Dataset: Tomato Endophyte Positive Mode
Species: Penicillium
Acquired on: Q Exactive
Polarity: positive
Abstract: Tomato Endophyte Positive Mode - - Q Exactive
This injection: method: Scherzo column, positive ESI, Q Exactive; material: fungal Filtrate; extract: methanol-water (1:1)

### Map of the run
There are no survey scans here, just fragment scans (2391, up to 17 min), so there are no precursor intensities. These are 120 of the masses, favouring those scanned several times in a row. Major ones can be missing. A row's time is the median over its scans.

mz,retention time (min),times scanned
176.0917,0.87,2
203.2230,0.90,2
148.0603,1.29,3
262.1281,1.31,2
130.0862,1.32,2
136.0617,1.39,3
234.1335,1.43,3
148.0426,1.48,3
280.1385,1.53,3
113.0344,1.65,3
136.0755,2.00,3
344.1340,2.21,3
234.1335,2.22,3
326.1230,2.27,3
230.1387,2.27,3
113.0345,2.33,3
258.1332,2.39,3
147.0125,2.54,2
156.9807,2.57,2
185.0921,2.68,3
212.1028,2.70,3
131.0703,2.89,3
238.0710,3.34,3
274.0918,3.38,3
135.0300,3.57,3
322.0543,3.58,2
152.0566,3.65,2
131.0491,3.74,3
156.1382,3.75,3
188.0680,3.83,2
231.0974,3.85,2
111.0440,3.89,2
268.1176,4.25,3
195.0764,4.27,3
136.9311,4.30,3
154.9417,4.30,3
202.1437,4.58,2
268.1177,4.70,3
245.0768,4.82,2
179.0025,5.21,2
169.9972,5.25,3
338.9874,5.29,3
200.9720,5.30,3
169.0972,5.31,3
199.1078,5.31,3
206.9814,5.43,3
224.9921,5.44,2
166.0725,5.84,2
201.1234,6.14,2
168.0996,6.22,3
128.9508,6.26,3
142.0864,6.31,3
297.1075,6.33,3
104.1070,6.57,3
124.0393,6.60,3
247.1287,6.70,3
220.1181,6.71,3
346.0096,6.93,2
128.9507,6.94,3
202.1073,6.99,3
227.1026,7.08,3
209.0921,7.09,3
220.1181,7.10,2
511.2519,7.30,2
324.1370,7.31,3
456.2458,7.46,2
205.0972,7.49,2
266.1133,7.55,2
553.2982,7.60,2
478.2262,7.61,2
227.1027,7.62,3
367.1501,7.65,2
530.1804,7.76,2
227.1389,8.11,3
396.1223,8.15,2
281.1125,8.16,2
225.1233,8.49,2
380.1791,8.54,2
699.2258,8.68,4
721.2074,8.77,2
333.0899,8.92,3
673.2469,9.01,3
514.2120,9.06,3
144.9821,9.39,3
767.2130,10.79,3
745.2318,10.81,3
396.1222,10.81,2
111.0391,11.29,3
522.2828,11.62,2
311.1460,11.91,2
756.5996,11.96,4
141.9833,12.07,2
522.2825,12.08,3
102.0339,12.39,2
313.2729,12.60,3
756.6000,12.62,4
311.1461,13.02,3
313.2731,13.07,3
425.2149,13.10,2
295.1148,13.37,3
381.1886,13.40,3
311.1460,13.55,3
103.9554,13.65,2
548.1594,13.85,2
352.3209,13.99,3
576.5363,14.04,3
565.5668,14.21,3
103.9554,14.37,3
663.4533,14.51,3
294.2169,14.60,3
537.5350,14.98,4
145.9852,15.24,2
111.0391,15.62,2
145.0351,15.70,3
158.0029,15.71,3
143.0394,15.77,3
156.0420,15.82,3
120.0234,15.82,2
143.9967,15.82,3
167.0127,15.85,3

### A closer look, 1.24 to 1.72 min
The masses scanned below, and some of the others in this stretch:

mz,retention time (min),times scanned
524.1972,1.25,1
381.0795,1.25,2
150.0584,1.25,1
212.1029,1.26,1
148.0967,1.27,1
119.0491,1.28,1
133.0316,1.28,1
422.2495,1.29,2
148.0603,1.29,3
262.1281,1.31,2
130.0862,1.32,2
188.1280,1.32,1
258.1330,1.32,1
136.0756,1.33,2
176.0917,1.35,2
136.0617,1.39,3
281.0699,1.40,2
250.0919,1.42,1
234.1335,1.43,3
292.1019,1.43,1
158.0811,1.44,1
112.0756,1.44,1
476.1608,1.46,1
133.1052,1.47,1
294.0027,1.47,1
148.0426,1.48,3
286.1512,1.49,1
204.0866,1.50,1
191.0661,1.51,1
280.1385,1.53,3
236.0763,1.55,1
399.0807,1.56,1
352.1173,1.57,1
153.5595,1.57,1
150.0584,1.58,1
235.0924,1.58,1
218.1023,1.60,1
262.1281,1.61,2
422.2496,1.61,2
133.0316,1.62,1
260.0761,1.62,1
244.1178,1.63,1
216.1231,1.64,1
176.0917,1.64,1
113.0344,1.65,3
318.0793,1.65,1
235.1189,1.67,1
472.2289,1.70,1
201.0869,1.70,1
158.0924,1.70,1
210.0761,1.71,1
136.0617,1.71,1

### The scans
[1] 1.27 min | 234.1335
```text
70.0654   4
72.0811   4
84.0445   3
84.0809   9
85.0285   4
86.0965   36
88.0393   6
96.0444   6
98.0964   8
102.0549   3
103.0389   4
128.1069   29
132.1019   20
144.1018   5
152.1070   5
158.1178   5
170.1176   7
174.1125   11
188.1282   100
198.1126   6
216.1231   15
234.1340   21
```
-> C10H20NO5+; most likely C10H19NO5 as [M+H]+. No structure assigned. Confidence 0.96. Likely class: Carboxylic acids and derivatives.
Peak assignments: 84.0809: C5H10N+ | 86.0965: C5H12N+ | 88.0393: C3H6NO2+ | 96.0444: C5H6NO+ | 98.0964: C6H12N+ | 128.1069: C7H14NO+ | 132.1019: C6H14NO2+ | 144.1018: C7H14NO2+ | 152.1070: C9H14NO+ | 158.1178: C8H16NO2+ | 170.1176: C9H16NO2+ | 174.1125: C8H16NO3+ | 188.1282: C9H18NO3+ | 198.1126: C10H16NO3+ | 216.1231: C10H18NO4+ | 234.1340: precursor
Ranked candidates for C10H19NO5 [M+H]+: CC(C)CC(NCC(O)CC(=O)O)C(=O)O (in silico) (16%) | CC(C)CC(NCCC(O)C(=O)O)C(=O)O (11%) | none of these (73%)

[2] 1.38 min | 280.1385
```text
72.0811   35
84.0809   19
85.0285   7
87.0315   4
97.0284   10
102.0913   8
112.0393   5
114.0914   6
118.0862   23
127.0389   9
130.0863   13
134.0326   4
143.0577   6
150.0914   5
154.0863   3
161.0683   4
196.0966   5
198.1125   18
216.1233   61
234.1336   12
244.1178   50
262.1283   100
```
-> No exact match. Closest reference: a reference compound, CC(C)(C)C(N)C(=O)OCC(=O)C(O)C(O)C(O)CO ([M+H]+ 294.1547), shifted by -14.0157 (-CH2). Likely C11H21NO7, observed as [M+H]+. Likely change: one CH2 fewer (demethylated form or lower homolog). The formula is firmer than the structure.
Peak assignments: 72.0811: C4H10N+ | 84.0809: C5H10N+ | 85.0285: C4H5O2+ | 97.0284: C5H5O2+ | 102.0913: C5H12NO+ | 114.0914: C6H12NO+ | 118.0862: C5H12NO2+ | 130.0863: C6H12NO2+ | 150.0914: C9H12NO+ | 154.0863: C8H12NO2+ | 196.0966: C10H14NO3+ | 198.1125: C10H16NO3+ | 216.1233: C10H18NO4+ | 234.1336: C10H20NO5+ | 244.1178: C11H18NO5+ | 262.1283: C11H20NO6+

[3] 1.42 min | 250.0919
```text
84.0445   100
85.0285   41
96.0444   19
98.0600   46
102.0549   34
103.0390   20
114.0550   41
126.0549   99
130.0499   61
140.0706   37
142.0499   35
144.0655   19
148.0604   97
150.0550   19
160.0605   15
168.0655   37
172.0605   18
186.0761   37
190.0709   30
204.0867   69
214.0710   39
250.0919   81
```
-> C9H16NO7+; most likely C9H15NO7 as [M+H]+. No structure assigned. Confidence 0.91. Likely class: Carboxylic acids and derivatives.
Peak assignments: 84.0445: C4H6NO+ | 85.0285: C4H5O2+ | 96.0444: C5H6NO+ | 98.0600: C5H8NO+ | 102.0549: C4H8NO2+ | 103.0390: C4H7O3+ | 114.0550: C5H8NO2+ | 126.0549: C6H8NO2+ | 130.0499: C5H8NO3+ | 140.0706: C7H10NO2+ | 142.0499: C6H8NO3+ | 144.0655: C6H10NO3+ | 148.0604: C5H10NO4+ | 150.0550: C8H8NO2+ | 160.0605: C6H10NO4+ | 168.0655: C8H10NO3+ | 172.0605: C7H10NO4+ | 186.0761: C8H12NO4+ | 190.0709: C7H12NO5+ | 204.0867: C8H14NO5+ | 214.0710: C9H12NO5+ | 250.0919: precursor
Ranked candidates for C9H15NO7 [M+H]+: O=C(O)CCC(NCCC(O)C(=O)O)C(=O)O (in silico) (15%) | CC(N=CC1(O)OCC(O)C(O)C1O)C(=O)O (3%) | O=C(O)CCC(NCC(O)CC(=O)O)C(=O)O (in silico) (3%) | none of these (79%)

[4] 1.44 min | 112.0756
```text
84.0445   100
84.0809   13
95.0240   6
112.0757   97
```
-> The ion is C6H10NO+. Confidence 1.00.
Peak assignments: 84.0445: C4H6NO+ | 84.0809: C5H10N+ | 112.0757: precursor

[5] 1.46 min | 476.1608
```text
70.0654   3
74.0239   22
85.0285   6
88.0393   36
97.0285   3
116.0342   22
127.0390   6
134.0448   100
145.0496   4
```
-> Fragments with one fitting formula: 127.0390 C6H7O3+, 116.0342 C4H6NO3+, 88.0393 C3H6NO2+, 85.0285 C4H5O2+, 74.0239 C2H4NO2+.

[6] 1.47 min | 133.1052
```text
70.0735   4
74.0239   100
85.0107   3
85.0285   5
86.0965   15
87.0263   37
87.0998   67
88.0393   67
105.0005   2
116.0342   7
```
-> C6H14NO2+; most likely C6H13NO2 as [M+H]+. No structure assigned. Confidence 0.89. Likely class: Carboxylic acids and derivatives. What was isolated is the M+1 isotope of that ion.

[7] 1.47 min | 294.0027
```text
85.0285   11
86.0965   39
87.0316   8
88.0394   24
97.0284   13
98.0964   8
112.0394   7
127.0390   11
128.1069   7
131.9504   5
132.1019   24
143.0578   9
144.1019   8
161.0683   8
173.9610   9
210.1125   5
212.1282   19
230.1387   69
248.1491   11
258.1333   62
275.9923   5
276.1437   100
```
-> Fragments with one fitting formula: 127.0390 C6H7O3+, 112.0394 C5H6NO2+, 97.0284 C5H5O2+, 88.0394 C3H6NO2+, 86.0965 C5H12N+, 85.0285 C4H5O2+. Possible markers: 86.0965 (leucine or isoleucine immonium).

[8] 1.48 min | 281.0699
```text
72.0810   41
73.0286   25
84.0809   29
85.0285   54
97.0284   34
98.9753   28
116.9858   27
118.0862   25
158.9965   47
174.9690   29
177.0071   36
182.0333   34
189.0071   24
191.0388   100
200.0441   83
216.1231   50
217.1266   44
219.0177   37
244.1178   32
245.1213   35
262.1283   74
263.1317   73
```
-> Probably not a sample metabolite as such: calcium adduct ion, CaC9H20NO4Cl+. Confidence 0.56.

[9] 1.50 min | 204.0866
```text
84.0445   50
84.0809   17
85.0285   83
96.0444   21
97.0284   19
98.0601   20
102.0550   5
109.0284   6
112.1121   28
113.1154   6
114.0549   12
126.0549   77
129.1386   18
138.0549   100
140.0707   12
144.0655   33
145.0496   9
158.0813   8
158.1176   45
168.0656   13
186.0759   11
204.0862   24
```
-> Tentatively N-acetylglucosamine, CC(=O)NC1C(O)OC(CO)C(O)C1O (C8H15NO6, [M+H-H2O]+). Confidence 0.55. Likely class: Organooxygen compounds.
Peak assignments: 84.0445: C4H6NO+ | 84.0809: C5H10N+ | 85.0285: C4H5O2+ | 96.0444: C5H6NO+ | 97.0284: C5H5O2+ | 98.0601: C5H8NO+ | 102.0550: C4H8NO2+ | 109.0284: C6H5O2+ | 114.0549: C5H8NO2+ | 126.0549: C6H8NO2+ | 138.0549: C7H8NO2+ | 140.0707: C7H10NO2+ | 144.0655: C6H10NO3+ | 145.0496: C6H9O4+ | 158.0813: C7H12NO3+ | 168.0656: C8H10NO3+ | 186.0759: C8H12NO4+ | 204.0862: precursor
Ranked candidates: N-acetylglucosamine, CC(=O)NC1C(O)OC(CO)C(O)C1O as [M+H-H2O]+ (55%) | N-Acetyl-glucopyranosylamine, CC(=O)NC1OC(CO)C(O)C(O)C1O as [M+H-H2O]+ (9%) | CC1=NC2C(O1)OC(CO)C(O)C2O as [M+H]+ (3%) | none of these (33%)

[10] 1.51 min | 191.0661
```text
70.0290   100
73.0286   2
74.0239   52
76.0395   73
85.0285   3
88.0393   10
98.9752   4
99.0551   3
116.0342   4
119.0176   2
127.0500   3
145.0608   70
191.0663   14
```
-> Tentatively H-ASP(GLY-OH)-OH, NC(CC(=O)NCC(=O)O)C(=O)O (C6H10N2O5, [M+H]+). Confidence 0.56. Likely class: Carboxylic acids and derivatives.
Peak assignments: 70.0290: C3H4NO+ | 74.0239: C2H4NO2+ | 76.0395: C2H6NO2+ | 88.0393: C3H6NO2+ | 145.0608: C5H9N2O3+ | 191.0663: precursor
Ranked candidates for C6H10N2O5 [M+H]+: H-ASP(GLY-OH)-OH, NC(CC(=O)NCC(=O)O)C(=O)O (56%) | NC(CC(=O)O)C(=O)NCC(=O)O (8%) | none of these (36%)

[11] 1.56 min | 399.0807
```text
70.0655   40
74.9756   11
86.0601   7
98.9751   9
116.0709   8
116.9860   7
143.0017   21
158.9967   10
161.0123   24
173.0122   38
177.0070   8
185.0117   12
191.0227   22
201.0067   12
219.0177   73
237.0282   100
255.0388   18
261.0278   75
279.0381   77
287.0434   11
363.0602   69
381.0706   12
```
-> Likely metal adduct ion. Confidence 0.60.

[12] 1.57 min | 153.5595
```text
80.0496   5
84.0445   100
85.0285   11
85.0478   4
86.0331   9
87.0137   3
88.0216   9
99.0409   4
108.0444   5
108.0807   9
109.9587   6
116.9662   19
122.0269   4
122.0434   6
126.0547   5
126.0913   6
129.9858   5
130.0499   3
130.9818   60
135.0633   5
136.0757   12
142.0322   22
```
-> No confident match or formula.

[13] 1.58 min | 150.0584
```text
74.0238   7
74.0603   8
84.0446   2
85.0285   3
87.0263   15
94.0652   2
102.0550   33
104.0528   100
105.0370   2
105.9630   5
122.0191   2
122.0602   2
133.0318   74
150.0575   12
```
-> [M+H]+ of Methionine (C5H11NO2S); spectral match. CSCCC(N)C(=O)O. Compound class: Organic acids and derivatives / Carboxylic acids and derivatives.
Peak assignments: 74.0238: C2H4NO2+ | 74.0603: C3H8NO+ | 84.0446: C4H6NO+ | 85.0285: C4H5O2+ | 87.0263: C4H7S+ | 102.0550: C4H8NO2+ | 104.0528: C4H10NS+ | 105.0370: C4H9OS+ | 133.0318: C5H9O2S+ | 150.0575: precursor

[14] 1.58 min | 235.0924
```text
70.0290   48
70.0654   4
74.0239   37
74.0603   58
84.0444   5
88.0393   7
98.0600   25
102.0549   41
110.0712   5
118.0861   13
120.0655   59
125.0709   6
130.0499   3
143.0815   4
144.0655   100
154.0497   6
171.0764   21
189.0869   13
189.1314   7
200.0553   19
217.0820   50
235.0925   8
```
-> Tentatively beta-aspartyl-threonine, CC(O)C(NC(=O)CC(N)C(=O)O)C(=O)O or a related isomer (C8H14N2O6, [M+H]+). Confidence 0.51.
Peak assignments: 70.0290: C3H4NO+ | 70.0654: C4H8N+ | 74.0239: C2H4NO2+ | 74.0603: C3H8NO+ | 84.0444: C4H6NO+ | 88.0393: C3H6NO2+ | 98.0600: C5H8NO+ | 102.0549: C4H8NO2+ | 118.0861: C5H12NO2+ | 120.0655: C4H10NO3+ | 125.0709: C6H9N2O+ | 144.0655: C6H10NO3+ | 154.0497: C7H8NO3+ | 171.0764: C7H11N2O3+ | 189.0869: C7H13N2O4+ | 200.0553: C8H10NO5+ | 217.0820: C8H13N2O5+ | 235.0925: precursor
Ranked candidates for C8H14N2O6 [M+H]+: beta-aspartyl-threonine, CC(O)C(NC(=O)CC(N)C(=O)O)C(=O)O (38%) | aspartylthreonine, CC(O)C(NC(=O)C(N)CC(=O)O)C(=O)O (9%) | none of these (53%)

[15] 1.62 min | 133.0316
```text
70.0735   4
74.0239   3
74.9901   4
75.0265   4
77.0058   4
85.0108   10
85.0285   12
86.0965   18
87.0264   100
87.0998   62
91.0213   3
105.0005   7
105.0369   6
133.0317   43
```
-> Elutes with scan 13, and together they fit one molecule, C5H11NO2S, as [M+H]+ there and [M+H-NH3]+ here. Going by this scan only: Neutral losses: CH2O2 to 87.0264, CH4S to 85.0285. Fragments with one fitting formula: 85.0285 C4H5O2+.

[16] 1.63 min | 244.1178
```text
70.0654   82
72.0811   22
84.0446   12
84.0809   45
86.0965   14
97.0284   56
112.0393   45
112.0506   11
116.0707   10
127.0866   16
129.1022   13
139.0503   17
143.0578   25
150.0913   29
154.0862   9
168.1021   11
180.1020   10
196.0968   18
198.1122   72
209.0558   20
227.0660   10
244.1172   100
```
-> C11H18NO5+; most likely C11H17NO5 as [M+H]+. No structure assigned. Confidence 0.78. Likely class: Carboxylic acids and derivatives.
Peak assignments: 70.0654: C4H8N+ | 72.0811: C4H10N+ | 84.0446: C4H6NO+ | 84.0809: C5H10N+ | 86.0965: C5H12N+ | 97.0284: C5H5O2+ | 112.0393: C5H6NO2+ | 116.0707: C5H10NO2+ | 150.0913: C9H12NO+ | 154.0862: C8H12NO2+ | 168.1021: C9H14NO2+ | 180.1020: C10H14NO2+ | 196.0968: C10H14NO3+ | 198.1122: C10H16NO3+ | 244.1172: precursor
Ranked candidates for C11H17NO5 [M+H]+: CC(C)C(NC(=O)CC=CCC(=O)O)C(=O)O (in silico) (12%) | none of these (88%)

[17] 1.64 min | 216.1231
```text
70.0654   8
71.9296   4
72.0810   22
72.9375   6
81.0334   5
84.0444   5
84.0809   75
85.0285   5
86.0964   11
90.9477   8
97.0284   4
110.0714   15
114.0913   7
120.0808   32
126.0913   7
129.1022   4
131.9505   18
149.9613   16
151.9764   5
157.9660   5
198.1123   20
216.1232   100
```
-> The ion is C10H18NO4+. Confidence 0.99.
Peak assignments: 70.0654: C4H8N+ | 72.0810: C4H10N+ | 81.0334: C5H5O+ | 84.0444: C4H6NO+ | 84.0809: C5H10N+ | 85.0285: C4H5O2+ | 86.0964: C5H12N+ | 97.0284: C5H5O2+ | 114.0913: C6H12NO+ | 120.0808: C8H10N+ | 126.0913: C7H12NO+ | 198.1123: C10H16NO3+ | 216.1232: precursor

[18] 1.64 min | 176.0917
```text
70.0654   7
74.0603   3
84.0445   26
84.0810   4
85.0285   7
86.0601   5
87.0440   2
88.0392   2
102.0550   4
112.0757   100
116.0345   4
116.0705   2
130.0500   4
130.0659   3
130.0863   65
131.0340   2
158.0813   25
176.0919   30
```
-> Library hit: CCNC(CCC(=O)O)C(=O)O; C7H13NO4; [M+H]+.
Peak assignments: 84.0445: C4H6NO+ | 84.0810: C5H10N+ | 85.0285: C4H5O2+ | 112.0757: C6H10NO+ | 130.0500: C5H8NO3+ | 130.0863: C6H12NO2+ | 131.0340: C5H7O4+ | 158.0813: C7H12NO3+ | 176.0919: precursor

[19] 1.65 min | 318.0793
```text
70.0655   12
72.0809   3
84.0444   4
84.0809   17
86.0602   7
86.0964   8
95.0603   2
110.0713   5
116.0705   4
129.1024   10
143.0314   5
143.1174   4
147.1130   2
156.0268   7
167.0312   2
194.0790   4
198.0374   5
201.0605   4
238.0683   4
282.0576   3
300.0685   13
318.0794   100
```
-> Ion formula probably C10H17NNaO9+. Confidence 0.53.
Peak assignments: 70.0655: C4H8N+ | 72.0809: C4H10N+ | 84.0444: C4H6NO+ | 84.0809: C5H10N+ | 86.0602: C4H8NO+ | 86.0964: C5H12N+ | 116.0705: C5H10NO2+ | 143.0314: C4H8NaO4+ | 156.0268: C4H7NNaO4+ | 167.0312: C6H8NaO4+ | 194.0790: C8H13NNaO3+ | 198.0374: C6H9NNaO5+ | 201.0605: C5H13O8+ | 238.0683: C9H13NNaO5+ | 300.0685: C10H15NNaO8+ | 318.0794: precursor

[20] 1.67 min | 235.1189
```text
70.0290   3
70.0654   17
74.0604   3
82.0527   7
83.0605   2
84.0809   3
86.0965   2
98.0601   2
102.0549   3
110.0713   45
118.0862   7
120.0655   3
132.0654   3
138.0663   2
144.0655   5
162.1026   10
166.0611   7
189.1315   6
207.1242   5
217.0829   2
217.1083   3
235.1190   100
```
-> The ion is C11H15N4O2+. Confidence 1.00. Likely class: Carboxylic acids and derivatives.
Peak assignments: 70.0290: C3H4NO+ | 70.0654: C4H8N+ | 74.0604: C3H8NO+ | 83.0605: C4H7N2+ | 84.0809: C5H10N+ | 98.0601: C5H8NO+ | 102.0549: C4H8NO2+ | 110.0713: C5H8N3+ | 118.0862: C5H12NO2+ | 138.0663: C6H8N3O+ | 162.1026: C9H12N3+ | 166.0611: C7H8N3O2+ | 207.1242: C10H15N4O+ | 217.1083: C11H13N4O+ | 235.1190: precursor

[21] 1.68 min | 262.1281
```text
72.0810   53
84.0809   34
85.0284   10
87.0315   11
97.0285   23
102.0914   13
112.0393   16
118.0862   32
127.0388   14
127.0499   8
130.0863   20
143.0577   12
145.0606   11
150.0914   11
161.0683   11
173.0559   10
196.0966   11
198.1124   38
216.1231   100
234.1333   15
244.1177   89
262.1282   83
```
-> This mass peaks at the same time as that of scan 2, and together they fit one molecule, C11H21NO7, as [M+H]+ there and [M+H-H2O]+ here. So this ion is probably C11H20NO6+.
Peak assignments: 72.0810: C4H10N+ | 84.0809: C5H10N+ | 85.0284: C4H5O2+ | 97.0285: C5H5O2+ | 102.0914: C5H12NO+ | 112.0393: C5H6NO2+ | 118.0862: C5H12NO2+ | 127.0388: C6H7O3+ | 130.0863: C6H12NO2+ | 150.0914: C9H12NO+ | 196.0966: C10H14NO3+ | 198.1124: C10H16NO3+ | 216.1231: C10H18NO4+ | 234.1333: C10H20NO5+ | 244.1177: C11H18NO5+ | 262.1282: precursor

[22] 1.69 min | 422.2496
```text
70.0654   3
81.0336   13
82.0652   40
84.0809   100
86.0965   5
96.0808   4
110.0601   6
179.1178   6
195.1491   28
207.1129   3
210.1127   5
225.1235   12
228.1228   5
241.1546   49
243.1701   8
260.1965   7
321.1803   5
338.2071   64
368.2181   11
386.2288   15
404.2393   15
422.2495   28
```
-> C18H36N3O8+; most likely C18H35N3O8 as [M+H]+. No structure assigned. Confidence 0.96. Likely class: Carboxylic acids and derivatives.
Peak assignments: 81.0336: C5H5O+ | 82.0652: C5H8N+ | 84.0809: C5H10N+ | 86.0965: C5H12N+ | 110.0601: C6H8NO+ | 179.1178: C10H15N2O+ | 195.1491: C11H19N2O+ | 210.1127: C11H16NO3+ | 225.1235: C11H17N2O3+ | 228.1228: C11H18NO4+ | 241.1546: C12H21N2O3+ | 243.1701: C12H23N2O3+ | 260.1965: C12H26N3O3+ | 321.1803: C17H25N2O4+ | 338.2071: C17H28N3O4+ | 368.2181: C18H30N3O5+ | 386.2288: C18H32N3O6+ | 404.2393: C18H34N3O7+ | 422.2495: precursor

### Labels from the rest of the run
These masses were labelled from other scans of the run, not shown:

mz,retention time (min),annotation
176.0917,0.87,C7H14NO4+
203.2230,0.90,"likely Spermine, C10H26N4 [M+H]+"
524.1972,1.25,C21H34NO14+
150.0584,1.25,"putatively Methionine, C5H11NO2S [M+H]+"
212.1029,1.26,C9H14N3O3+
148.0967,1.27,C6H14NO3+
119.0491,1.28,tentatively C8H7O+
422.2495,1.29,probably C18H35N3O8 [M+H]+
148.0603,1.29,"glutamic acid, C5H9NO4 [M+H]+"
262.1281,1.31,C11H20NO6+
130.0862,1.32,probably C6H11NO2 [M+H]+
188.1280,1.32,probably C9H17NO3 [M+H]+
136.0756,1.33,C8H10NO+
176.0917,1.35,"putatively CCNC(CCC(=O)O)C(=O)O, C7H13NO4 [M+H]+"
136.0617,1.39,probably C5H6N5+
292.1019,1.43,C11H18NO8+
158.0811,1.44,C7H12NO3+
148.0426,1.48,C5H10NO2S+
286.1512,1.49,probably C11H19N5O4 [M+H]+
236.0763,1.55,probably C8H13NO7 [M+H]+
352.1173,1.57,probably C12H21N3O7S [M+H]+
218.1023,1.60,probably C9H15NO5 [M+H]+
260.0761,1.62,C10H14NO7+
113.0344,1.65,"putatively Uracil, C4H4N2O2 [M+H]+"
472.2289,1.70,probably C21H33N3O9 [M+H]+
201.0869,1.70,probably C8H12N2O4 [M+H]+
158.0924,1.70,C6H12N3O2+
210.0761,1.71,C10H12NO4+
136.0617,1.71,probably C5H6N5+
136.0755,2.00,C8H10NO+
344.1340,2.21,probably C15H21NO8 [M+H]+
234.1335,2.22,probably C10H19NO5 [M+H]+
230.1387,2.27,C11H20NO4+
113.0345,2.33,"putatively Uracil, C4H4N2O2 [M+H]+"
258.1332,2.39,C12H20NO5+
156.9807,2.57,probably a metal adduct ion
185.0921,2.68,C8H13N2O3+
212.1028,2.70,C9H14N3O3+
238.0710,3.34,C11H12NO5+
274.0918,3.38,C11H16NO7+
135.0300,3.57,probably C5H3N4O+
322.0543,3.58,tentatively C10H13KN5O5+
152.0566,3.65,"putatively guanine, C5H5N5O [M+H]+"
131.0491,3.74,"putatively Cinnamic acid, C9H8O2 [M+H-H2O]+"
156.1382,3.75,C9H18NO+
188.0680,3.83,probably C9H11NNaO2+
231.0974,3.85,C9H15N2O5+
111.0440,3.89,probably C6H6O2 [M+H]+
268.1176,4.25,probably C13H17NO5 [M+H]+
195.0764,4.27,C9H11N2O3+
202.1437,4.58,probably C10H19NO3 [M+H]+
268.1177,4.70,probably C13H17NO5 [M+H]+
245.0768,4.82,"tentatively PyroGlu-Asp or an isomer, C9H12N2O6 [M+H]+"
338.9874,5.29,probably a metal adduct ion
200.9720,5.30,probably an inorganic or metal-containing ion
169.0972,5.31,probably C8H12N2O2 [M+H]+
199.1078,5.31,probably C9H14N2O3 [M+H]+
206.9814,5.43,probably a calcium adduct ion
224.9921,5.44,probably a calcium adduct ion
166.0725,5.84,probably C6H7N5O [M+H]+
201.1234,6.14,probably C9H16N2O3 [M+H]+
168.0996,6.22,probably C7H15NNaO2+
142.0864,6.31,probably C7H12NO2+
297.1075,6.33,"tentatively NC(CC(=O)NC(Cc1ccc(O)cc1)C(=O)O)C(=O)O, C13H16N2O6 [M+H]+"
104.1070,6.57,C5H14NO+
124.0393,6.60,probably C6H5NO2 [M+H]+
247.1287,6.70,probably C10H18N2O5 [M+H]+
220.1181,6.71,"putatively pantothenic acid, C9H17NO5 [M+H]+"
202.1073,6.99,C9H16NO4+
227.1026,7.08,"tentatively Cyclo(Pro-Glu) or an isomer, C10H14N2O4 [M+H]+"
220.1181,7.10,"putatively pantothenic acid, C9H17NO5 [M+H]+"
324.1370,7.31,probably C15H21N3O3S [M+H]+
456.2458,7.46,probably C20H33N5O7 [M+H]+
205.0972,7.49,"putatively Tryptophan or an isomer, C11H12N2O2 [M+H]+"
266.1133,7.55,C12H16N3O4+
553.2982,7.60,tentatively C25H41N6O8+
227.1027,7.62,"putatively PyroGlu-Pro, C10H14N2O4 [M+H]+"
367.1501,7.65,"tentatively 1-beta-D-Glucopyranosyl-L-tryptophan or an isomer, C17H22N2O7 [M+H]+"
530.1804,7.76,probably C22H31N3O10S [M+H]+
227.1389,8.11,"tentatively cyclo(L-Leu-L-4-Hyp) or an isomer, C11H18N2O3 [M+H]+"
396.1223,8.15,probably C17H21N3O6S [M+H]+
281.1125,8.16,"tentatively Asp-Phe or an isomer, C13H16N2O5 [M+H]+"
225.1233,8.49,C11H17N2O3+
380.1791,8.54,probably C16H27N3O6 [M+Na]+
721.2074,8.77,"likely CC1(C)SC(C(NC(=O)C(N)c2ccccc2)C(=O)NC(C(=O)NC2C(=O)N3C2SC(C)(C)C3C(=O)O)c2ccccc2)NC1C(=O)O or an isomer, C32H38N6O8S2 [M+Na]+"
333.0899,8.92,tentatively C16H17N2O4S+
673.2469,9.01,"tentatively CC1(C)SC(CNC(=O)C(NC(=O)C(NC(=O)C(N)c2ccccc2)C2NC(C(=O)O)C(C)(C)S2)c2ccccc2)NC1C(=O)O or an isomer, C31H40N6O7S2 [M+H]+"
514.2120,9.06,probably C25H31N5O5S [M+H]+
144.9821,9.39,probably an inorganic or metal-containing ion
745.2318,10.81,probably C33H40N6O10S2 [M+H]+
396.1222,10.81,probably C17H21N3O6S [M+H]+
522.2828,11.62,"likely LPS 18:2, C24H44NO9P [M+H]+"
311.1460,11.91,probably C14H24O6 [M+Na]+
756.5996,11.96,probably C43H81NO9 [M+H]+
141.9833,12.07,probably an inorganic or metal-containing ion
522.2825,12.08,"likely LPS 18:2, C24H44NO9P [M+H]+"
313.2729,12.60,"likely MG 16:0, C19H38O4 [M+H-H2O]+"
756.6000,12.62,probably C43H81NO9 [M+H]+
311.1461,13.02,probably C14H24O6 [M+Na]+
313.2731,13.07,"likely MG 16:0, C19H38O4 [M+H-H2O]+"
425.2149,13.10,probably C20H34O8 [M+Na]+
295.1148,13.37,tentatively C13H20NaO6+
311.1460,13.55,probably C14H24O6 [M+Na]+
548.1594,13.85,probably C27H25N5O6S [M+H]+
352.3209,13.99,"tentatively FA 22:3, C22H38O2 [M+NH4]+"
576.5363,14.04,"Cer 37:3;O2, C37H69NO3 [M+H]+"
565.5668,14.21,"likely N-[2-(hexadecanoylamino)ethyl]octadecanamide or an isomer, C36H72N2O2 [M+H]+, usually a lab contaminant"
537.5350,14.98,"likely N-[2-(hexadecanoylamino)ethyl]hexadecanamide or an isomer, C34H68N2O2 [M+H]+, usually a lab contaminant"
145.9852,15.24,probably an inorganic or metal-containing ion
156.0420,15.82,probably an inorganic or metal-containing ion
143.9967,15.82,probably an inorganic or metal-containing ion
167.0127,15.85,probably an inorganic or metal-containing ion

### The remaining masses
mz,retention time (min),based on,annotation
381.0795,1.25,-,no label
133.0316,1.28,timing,probably [M+H-NH3]+ of the molecule that gives 150.0584 (putatively Methionine)
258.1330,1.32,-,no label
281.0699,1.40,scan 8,probably a calcium adduct ion
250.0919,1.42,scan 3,probably C9H15NO7 [M+H]+
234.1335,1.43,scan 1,probably C10H19NO5 [M+H]+
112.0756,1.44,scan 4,C6H10NO+
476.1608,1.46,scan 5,no label
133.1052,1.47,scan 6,perhaps an isotope peak of C6H14NO2+
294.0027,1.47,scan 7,no label
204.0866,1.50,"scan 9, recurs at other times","tentatively N-acetylglucosamine, C8H15NO6 [M+H-H2O]+ (perhaps background, or a peak's tail)"
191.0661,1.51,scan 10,"tentatively H-ASP(GLY-OH)-OH, C6H10N2O5 [M+H]+"
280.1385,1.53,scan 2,probably C11H21NO7 [M+H]+
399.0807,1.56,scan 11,probably a metal adduct ion
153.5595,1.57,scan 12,no label
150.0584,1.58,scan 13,"putatively Methionine, C5H11NO2S [M+H]+"
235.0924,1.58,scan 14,"tentatively beta-aspartyl-threonine or an isomer, C8H14N2O6 [M+H]+"
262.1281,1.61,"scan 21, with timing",probably [M+H-H2O]+ of the molecule that gives 280.1385 (C11H21NO7)
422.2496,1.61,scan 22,probably C18H35N3O8 [M+H]+
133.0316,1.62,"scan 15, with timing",probably [M+H-NH3]+ of the molecule that gives 150.0584 (putatively Methionine)
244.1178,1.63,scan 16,probably C11H17NO5 [M+H]+
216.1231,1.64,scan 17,C10H18NO4+
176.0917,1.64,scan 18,"putatively CCNC(CCC(=O)O)C(=O)O, C7H13NO4 [M+H]+"
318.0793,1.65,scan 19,tentatively C10H17NNaO9+
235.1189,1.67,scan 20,C11H15N4O2+
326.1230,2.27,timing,probably [M+H-H2O]+ of the molecule that gives 344.1340 (C15H21NO8)
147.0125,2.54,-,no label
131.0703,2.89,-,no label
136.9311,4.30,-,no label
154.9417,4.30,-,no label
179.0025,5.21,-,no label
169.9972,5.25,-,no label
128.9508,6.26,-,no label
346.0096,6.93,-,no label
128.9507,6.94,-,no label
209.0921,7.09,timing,probably [M+H-H2O]+ of the molecule that gives 227.1026 (tentatively Cyclo(Pro-Glu) or an isomer)
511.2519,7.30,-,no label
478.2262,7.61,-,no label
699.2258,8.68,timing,probably [M+H]+ of the molecule that gives 721.2074 (C32H38N6O8S2)
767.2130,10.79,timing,probably [M+Na]+ of the molecule that gives 745.2318 (C33H40N6O10S2)
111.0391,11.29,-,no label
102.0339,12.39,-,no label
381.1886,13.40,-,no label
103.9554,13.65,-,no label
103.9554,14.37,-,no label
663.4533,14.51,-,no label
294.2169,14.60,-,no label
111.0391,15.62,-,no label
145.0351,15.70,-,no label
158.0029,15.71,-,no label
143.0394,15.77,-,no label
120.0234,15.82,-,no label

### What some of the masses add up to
- At 1.25 min, 2 masses probably come from one molecule, putatively Methionine (C5H11NO2S): 150.0584 [M+H]+ and 133.0316 [M+H-NH3]+.
- At 1.53 min, 2 masses probably come from one molecule, C11H21NO7: 280.1385 [M+H]+ and 262.1281 [M+H-H2O]+.
- At 1.58 min, 2 masses probably come from one molecule, putatively Methionine (C5H11NO2S): 150.0584 [M+H]+ and 133.0316 [M+H-NH3]+.
- At 2.21 min, 2 masses probably come from one molecule, C15H21NO8: 344.1340 [M+H]+ and 326.1230 [M+H-H2O]+.
- At 7.08 min, 2 masses probably come from one molecule, tentatively Cyclo(Pro-Glu) or an isomer (C10H14N2O4): 227.1026 [M+H]+ and 209.0921 [M+H-H2O]+.
- At 8.77 min, 2 masses probably come from one molecule, likely CC1(C)SC(C(NC(=O)C(N)c2ccccc2)C(=O)NC(C(=O)NC2C(=O)N3C2SC(C)(C)C3C(=O)O)c2ccccc2)NC1C(=O)O or an isomer (C32H38N6O8S2): 721.2074 [M+Na]+ and 699.2258 [M+H]+.
- At 10.81 min, 2 masses probably come from one molecule, C33H40N6O10S2: 745.2318 [M+H]+ and 767.2130 [M+Na]+.